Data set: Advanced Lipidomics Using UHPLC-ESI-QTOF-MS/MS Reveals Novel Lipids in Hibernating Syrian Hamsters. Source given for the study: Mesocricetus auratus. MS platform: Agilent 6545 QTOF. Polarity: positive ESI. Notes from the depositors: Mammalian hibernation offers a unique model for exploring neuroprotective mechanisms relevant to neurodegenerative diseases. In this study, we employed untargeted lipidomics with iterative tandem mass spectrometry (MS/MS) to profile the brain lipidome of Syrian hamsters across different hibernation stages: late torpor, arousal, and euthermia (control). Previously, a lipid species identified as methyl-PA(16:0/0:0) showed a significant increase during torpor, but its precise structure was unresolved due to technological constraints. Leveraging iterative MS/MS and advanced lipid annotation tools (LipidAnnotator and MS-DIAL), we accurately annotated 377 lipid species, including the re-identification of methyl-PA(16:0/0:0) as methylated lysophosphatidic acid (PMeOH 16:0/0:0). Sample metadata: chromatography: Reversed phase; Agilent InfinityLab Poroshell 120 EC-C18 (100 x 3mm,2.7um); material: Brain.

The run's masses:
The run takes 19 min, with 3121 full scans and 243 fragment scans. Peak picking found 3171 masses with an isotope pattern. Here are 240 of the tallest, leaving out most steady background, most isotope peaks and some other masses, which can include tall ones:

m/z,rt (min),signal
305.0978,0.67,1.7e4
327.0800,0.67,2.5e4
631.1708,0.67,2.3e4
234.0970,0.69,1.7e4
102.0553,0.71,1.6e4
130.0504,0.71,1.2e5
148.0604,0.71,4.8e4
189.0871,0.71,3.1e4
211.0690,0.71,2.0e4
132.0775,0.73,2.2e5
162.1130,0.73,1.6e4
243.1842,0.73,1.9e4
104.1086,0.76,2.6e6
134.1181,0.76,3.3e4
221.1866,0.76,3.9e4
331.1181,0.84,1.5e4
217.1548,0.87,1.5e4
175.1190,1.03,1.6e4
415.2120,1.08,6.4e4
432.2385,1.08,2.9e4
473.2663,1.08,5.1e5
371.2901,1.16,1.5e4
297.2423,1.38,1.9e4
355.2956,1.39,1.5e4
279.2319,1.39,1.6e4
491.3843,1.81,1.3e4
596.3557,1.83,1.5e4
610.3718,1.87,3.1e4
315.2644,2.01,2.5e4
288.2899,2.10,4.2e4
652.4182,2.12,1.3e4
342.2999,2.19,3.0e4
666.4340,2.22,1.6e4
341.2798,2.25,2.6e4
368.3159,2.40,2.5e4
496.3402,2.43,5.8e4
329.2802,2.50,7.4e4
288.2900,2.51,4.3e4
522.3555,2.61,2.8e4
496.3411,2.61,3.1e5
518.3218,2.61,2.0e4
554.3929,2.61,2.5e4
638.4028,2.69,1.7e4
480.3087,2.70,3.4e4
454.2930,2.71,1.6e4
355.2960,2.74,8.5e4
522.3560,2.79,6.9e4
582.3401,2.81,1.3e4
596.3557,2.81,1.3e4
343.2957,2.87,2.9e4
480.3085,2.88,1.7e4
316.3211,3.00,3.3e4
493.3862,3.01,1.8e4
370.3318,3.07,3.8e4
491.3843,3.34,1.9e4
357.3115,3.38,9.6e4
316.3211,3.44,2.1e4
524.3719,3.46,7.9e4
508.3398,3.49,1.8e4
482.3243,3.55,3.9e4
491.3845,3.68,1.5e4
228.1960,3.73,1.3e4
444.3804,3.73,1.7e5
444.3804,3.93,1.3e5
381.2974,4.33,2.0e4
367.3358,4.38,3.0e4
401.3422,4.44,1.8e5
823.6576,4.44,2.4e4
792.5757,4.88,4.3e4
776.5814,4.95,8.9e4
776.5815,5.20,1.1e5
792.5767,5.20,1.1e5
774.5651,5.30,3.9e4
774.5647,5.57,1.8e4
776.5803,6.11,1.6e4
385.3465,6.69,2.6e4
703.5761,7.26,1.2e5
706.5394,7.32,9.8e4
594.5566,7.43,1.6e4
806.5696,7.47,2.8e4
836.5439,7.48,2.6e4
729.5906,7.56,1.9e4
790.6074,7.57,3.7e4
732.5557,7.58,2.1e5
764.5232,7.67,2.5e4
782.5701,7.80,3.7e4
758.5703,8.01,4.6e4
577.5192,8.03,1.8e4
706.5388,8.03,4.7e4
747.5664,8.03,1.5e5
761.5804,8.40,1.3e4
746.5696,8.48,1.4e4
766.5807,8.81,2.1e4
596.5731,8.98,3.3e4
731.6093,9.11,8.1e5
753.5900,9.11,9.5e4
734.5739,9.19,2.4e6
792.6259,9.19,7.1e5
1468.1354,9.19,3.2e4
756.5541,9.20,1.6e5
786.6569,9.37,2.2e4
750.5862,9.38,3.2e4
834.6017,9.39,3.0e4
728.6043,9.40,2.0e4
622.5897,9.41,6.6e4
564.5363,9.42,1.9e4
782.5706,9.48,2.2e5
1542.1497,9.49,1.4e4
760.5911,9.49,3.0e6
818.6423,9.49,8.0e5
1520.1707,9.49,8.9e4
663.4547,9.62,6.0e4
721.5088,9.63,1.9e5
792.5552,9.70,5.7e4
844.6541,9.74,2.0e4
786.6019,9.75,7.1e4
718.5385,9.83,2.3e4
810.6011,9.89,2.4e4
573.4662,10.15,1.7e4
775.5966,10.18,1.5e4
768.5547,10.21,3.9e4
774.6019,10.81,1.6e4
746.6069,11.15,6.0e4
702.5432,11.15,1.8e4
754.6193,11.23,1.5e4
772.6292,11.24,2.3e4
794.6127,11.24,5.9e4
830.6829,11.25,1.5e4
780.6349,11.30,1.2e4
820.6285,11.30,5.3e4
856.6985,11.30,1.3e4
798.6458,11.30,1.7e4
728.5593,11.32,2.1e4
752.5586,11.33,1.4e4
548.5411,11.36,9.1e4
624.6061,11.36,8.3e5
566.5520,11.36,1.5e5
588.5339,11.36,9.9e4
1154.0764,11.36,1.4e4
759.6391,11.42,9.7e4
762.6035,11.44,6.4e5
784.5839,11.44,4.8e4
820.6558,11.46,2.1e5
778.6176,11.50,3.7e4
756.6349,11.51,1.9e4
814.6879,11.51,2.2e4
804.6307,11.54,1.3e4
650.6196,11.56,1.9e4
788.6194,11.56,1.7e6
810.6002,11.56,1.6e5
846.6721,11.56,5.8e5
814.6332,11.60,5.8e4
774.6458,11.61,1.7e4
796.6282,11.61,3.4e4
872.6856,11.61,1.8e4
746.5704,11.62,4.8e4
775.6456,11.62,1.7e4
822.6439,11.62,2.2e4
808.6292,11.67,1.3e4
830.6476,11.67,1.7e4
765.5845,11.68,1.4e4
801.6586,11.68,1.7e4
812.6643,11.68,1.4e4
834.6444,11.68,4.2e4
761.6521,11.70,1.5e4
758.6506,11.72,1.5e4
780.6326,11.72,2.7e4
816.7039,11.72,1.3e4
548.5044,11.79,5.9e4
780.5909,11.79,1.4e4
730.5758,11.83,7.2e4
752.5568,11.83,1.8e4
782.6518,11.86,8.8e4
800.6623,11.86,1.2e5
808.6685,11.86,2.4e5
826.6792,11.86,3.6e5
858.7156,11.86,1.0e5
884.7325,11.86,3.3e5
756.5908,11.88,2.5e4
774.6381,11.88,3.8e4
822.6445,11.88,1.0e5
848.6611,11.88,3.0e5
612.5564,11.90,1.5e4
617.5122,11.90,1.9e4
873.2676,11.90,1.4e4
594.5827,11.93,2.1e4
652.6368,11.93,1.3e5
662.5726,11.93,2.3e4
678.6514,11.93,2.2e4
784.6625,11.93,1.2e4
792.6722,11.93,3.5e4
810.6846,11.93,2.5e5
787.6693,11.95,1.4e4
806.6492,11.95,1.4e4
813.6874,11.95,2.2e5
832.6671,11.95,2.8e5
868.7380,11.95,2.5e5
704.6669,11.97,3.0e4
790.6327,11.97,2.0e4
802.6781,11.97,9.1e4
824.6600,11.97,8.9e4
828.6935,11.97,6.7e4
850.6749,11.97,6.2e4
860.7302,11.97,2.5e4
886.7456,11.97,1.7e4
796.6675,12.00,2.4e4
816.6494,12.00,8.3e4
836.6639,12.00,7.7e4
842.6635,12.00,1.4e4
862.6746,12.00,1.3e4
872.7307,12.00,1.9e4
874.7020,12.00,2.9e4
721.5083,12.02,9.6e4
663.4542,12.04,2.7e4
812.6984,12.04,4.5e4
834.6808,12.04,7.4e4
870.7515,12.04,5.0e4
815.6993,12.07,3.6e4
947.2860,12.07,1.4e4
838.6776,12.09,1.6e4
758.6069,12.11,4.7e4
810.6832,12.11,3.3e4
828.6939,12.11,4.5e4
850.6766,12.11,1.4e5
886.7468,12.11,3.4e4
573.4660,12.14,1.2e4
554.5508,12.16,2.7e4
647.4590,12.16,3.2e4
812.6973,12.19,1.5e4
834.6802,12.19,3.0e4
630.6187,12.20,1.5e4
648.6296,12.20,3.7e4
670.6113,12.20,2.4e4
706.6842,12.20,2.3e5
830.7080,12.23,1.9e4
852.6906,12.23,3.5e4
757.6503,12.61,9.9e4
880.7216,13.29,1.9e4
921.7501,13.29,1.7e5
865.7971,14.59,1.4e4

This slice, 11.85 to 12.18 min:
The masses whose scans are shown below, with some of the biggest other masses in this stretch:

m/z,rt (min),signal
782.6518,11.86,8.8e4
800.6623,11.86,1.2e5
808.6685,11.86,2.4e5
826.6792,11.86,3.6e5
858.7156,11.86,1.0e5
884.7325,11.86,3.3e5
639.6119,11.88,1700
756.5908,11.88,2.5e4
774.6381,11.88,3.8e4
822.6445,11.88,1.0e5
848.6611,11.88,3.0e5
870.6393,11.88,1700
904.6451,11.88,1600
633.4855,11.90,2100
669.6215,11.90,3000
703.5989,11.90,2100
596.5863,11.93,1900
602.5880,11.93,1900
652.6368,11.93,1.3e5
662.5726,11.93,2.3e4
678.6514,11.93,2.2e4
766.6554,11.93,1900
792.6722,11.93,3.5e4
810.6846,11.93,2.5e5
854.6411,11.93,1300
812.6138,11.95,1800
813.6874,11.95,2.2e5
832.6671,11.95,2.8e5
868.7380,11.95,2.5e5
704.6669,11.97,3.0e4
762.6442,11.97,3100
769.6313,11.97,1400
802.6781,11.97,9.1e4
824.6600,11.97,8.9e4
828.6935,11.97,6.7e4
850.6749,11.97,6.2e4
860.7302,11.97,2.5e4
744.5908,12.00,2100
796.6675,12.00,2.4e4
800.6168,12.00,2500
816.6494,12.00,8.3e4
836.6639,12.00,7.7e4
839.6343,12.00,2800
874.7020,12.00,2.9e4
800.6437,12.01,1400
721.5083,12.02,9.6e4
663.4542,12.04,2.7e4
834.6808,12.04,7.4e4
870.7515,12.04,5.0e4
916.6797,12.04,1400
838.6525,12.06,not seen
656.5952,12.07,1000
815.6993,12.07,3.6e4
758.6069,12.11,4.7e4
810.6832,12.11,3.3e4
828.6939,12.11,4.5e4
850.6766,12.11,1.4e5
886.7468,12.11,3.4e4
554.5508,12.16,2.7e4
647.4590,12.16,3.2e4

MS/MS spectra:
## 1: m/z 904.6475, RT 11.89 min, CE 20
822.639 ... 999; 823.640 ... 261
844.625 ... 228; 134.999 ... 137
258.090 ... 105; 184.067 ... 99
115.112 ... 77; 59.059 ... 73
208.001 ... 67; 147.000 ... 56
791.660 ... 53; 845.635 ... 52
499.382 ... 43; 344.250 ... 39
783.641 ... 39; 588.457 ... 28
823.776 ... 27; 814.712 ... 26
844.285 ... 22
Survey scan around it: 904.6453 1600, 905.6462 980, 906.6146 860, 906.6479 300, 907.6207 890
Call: Neutral losses: C2H4O2 to 844.625. By mass alone: 59.059 C2H7N2+.

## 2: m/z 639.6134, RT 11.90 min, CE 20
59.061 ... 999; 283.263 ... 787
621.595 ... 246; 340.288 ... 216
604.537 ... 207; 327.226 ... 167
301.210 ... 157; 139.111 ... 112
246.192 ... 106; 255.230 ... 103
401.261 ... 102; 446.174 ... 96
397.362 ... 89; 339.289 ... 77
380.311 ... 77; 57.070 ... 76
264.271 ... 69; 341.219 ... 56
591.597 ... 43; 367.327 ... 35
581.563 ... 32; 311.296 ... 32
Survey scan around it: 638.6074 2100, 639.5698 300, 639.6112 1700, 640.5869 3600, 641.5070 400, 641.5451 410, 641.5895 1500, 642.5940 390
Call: By mass alone: 59.061 C2H7N2+, 57.070 C4H9+.

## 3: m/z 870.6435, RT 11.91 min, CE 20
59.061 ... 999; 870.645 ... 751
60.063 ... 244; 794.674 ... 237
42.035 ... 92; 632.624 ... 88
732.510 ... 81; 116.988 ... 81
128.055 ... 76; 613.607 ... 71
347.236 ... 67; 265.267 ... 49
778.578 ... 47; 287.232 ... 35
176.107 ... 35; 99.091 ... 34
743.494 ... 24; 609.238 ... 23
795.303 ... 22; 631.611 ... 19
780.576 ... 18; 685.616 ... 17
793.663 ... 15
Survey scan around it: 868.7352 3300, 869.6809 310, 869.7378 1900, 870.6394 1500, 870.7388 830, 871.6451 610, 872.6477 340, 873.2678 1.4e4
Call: By mass alone: 59.061 C2H7N2+, 42.035 C2H4N+.

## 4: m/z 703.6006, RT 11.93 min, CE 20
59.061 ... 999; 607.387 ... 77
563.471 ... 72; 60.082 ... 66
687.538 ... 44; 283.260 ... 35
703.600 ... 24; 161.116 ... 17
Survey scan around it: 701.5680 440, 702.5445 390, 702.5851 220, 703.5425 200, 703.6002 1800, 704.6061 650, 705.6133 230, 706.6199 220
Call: Best ion formula, uncertain: C43H79N2O5+. Another ion of the same compound would help confirm this. Confidence 0.69.
Assigned peaks: 703.600: C43H79N2O5+ (precursor); 60.082: C3H10N+; 59.061: C2H7N2+

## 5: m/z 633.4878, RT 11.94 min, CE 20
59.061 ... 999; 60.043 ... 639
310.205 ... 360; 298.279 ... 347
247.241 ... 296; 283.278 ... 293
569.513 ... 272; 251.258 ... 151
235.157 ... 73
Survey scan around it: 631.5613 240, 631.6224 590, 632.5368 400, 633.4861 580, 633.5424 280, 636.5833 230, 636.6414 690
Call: By mass alone: 60.043 C2H6NO+, 59.061 C2H7N2+.

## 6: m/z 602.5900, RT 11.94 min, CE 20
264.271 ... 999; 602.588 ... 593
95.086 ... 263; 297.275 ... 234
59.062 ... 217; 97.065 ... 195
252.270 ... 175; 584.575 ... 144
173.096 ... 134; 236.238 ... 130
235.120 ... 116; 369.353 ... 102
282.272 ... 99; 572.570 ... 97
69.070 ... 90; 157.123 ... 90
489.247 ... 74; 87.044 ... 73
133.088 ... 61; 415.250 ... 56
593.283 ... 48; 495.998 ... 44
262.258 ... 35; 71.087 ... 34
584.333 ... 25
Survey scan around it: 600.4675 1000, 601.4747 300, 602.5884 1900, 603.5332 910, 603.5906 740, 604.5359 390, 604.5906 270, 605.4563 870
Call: Fragments are those of a ceramide. Mass fits Cer 18:1;O2/22:1, C40H77NO3, as [M+H-H2O]+. Double-bond positions are not determined.
Assigned peaks: 602.588: C40H76NO2+ (precursor); 584.575: C40H74NO+ (H2O lost); 572.570: C39H74NO+ (CH2O lost); 264.271: C18H34N+; 252.270: C17H34N+; 236.238: C16H30N+; 173.096: C12H13O+; 157.123: C9H17O2+; 97.065: C6H9O+; 95.086: C7H11+; 87.044: C4H7O2+; 69.070: C5H9+

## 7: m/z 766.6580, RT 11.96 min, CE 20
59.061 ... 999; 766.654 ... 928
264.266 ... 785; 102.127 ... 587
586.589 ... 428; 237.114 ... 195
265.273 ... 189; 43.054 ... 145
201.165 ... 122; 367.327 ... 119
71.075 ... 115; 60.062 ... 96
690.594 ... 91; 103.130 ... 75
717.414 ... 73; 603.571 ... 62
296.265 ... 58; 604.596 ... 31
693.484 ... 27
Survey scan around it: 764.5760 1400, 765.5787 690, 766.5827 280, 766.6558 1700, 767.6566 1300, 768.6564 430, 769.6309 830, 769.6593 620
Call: Neutral losses: C6H12O6 to 586.589. By mass alone: 102.127 C6H16N+, 59.061 C2H7N2+, 43.054 C3H7+.

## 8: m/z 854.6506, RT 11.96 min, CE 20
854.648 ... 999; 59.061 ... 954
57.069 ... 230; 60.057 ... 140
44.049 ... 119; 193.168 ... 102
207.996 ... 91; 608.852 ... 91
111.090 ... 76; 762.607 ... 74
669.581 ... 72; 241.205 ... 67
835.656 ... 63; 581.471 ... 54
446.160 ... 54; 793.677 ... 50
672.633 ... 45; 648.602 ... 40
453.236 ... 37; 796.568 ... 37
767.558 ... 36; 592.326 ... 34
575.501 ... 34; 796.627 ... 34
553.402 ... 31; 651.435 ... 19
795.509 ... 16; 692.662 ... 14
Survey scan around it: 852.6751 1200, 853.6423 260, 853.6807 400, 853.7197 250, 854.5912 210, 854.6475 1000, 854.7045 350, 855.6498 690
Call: By mass alone: 59.061 C2H7N2+, 57.069 C4H9+, 44.049 C2H6N+.

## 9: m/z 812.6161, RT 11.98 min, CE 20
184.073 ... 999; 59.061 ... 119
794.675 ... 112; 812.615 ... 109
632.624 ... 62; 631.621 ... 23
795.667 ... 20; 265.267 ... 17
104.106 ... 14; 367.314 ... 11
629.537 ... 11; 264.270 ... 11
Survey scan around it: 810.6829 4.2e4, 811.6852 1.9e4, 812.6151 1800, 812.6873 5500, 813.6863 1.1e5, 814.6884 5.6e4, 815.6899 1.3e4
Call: C46H87NO8P+; most likely C46H86NO8P as [M+H]+. No structure assigned. Confidence 0.78. Likely class: Glycerophospholipids. The spectrum may be mixed.
Assigned peaks: 812.615: C46H87NO8P+ (precursor); 184.073: C5H15NO4P+

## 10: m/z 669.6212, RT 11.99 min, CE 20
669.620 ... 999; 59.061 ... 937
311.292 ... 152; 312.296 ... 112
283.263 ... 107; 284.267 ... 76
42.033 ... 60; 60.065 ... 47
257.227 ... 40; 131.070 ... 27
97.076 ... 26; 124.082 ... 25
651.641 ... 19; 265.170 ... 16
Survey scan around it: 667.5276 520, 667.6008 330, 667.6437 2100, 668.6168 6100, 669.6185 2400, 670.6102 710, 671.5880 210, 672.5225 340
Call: By mass alone: 59.061 C2H7N2+, 42.033 C2H4N+.

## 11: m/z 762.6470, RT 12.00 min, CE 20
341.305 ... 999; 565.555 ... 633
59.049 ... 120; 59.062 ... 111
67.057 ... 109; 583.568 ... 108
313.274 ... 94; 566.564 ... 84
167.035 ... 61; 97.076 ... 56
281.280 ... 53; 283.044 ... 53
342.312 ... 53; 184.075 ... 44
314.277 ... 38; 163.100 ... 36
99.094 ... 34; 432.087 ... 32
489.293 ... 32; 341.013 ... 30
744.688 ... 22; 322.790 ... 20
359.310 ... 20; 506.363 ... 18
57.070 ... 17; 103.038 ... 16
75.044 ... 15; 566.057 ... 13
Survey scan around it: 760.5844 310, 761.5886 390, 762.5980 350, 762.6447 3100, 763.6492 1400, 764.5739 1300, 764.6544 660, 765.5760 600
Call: Best ion formula, uncertain: C43H88NO9+. Confidence 0.54.
Assigned peaks: 583.568: C37H75O4+; 566.564: C40H72N+; 565.555: C37H73O3+; 341.305: C21H41O3+; 313.274: C19H37O3+; 281.280: C19H37O+; 184.075: C12H10NO+; 167.035: C8H7O4+; 59.049: C3H7O+

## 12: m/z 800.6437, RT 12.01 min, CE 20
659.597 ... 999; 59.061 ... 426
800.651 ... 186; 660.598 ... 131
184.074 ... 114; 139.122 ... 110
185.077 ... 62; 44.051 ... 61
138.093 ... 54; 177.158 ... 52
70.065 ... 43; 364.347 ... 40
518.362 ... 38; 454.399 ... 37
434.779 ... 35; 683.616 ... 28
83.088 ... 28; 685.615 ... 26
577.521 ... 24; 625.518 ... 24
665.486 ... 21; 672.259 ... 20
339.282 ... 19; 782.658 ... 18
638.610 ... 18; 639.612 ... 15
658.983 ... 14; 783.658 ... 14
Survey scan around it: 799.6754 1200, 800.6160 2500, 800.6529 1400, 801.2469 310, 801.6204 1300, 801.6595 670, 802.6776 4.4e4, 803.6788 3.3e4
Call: By mass alone: 59.061 C2H7N2+, 44.051 C2H6N+.

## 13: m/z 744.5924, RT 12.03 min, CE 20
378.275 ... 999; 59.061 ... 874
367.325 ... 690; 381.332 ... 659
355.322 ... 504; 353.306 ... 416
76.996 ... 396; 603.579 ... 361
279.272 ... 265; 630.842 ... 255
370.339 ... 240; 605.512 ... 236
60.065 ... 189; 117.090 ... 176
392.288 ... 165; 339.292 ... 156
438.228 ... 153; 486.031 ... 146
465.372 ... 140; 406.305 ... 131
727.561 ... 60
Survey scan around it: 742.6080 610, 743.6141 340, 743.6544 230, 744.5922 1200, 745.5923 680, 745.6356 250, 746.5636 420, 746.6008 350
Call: C42H83NO7P+; most likely C42H82NO7P as [M+H]+. No structure assigned. Confidence 0.79.
Assigned peaks: 727.561: C42H80O7P+ (NH3 lost); 603.579: C37H80O3P+; 465.372: C25H54O5P+; 406.305: C21H45NO4P+; 392.288: C20H43NO4P+; 381.332: C24H45O3+; 355.322: C22H43O3+; 353.306: C22H41O3+; 117.090: C6H13O2+

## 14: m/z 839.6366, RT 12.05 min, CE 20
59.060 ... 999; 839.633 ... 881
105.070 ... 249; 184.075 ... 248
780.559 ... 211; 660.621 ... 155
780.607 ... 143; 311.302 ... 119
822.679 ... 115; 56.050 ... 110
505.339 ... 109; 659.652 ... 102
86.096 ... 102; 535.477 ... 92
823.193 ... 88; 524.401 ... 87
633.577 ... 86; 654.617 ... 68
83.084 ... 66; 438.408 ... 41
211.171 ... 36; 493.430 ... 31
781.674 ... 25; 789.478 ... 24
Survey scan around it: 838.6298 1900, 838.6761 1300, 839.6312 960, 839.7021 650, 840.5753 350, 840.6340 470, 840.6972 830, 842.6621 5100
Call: Neutral losses: C3H9N to 780.559. By mass alone: 86.096 C5H12N+, 83.084 C6H11+, 59.060 C2H7N2+, 56.050 C3H6N+.

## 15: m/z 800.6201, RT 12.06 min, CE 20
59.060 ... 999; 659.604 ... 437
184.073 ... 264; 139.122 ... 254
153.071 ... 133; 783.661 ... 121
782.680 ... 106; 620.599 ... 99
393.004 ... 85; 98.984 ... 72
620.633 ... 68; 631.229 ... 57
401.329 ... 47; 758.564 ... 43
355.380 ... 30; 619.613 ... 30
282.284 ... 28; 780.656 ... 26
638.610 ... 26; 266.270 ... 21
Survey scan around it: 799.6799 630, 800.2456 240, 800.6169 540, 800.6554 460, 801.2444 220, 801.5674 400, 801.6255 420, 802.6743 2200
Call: Neutral losses: C2H8NO4P to 659.604. By mass alone: 59.060 C2H7N2+. The spectrum may be mixed.

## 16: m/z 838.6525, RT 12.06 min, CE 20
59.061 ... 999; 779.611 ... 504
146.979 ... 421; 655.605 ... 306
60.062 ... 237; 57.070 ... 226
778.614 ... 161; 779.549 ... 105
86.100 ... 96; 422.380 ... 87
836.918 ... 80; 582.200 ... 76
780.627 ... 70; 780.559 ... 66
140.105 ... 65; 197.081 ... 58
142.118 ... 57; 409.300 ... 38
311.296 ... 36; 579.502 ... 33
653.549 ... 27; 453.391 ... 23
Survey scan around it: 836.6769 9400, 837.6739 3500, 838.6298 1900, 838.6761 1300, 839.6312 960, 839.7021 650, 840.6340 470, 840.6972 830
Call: By mass alone: 59.061 C2H7N2+, 57.070 C4H9+.

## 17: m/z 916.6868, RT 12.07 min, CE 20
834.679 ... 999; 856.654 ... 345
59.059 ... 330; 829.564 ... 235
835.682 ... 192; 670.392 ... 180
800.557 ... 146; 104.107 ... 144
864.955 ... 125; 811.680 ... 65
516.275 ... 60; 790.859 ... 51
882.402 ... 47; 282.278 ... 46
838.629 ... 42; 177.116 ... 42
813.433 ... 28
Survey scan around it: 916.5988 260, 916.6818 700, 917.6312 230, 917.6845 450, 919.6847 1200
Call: By mass alone: 104.107 C5H14NO+, 59.059 C2H7N2+.

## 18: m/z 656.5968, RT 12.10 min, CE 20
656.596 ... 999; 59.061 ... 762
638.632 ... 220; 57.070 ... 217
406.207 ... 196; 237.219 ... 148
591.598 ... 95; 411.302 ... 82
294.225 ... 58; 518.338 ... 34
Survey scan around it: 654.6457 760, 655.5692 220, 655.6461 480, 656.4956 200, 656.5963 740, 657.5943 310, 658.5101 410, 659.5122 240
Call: By mass alone: 59.061 C2H7N2+, 57.070 C4H9+.

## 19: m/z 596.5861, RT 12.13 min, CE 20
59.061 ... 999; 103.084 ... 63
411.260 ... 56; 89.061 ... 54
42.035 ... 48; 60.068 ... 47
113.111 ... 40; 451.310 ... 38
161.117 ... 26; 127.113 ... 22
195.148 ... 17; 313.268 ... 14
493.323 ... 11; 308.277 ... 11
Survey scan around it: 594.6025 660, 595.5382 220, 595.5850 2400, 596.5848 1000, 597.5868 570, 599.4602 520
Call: By mass alone: 89.061 C4H9O2+, 59.061 C2H7N2+. Ranked ion formulas (unconfirmed): C40H74N3+ 0.15.

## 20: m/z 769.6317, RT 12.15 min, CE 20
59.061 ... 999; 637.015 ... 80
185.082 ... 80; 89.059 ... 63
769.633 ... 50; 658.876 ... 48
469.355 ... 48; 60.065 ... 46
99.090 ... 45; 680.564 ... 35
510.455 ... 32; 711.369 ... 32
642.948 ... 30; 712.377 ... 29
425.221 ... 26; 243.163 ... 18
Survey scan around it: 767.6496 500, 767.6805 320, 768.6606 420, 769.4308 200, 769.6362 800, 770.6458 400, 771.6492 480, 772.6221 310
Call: By mass alone: 89.059 C4H9O2+, 59.061 C2H7N2+.

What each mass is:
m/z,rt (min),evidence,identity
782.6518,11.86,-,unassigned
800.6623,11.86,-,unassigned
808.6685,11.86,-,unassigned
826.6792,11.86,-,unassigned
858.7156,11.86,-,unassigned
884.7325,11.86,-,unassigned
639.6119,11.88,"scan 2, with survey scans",probably an isotope peak of 638.6080
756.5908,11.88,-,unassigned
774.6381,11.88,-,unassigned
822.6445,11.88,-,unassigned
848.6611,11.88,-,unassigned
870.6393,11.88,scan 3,unassigned
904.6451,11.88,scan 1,unassigned
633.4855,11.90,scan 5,unassigned
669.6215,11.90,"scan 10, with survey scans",probably an isotope peak of 668.6190
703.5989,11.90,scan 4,tentatively C43H79N2O5+
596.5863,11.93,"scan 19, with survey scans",probably an isotope peak of 594.5827
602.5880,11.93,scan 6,"Cer 18:1;O2/22:1, C40H77NO3 [M+H-H2O]+"
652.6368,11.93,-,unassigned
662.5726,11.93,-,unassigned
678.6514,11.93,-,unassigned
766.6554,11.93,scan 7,unassigned
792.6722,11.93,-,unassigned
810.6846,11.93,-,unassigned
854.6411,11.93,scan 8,unassigned
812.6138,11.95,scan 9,probably C46H86NO8P [M+H]+ (the spectrum may be mixed)
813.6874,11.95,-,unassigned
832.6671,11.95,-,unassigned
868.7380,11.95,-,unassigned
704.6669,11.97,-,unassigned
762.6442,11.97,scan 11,tentatively C43H88NO9+
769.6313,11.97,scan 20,unassigned
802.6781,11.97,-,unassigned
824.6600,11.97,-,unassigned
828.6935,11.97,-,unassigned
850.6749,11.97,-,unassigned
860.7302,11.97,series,"probably an ethoxylated polymer, in a series with steps of C2H4O"
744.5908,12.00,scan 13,probably C42H82NO7P [M+H]+
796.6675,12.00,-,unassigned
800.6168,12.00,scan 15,unassigned
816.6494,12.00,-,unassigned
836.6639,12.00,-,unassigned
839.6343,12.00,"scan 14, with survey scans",probably an isotope peak of 838.6320
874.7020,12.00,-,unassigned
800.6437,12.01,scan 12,unassigned
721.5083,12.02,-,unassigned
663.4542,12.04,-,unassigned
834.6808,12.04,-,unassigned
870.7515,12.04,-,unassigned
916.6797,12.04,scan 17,unassigned
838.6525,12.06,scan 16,unassigned
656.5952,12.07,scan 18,unassigned
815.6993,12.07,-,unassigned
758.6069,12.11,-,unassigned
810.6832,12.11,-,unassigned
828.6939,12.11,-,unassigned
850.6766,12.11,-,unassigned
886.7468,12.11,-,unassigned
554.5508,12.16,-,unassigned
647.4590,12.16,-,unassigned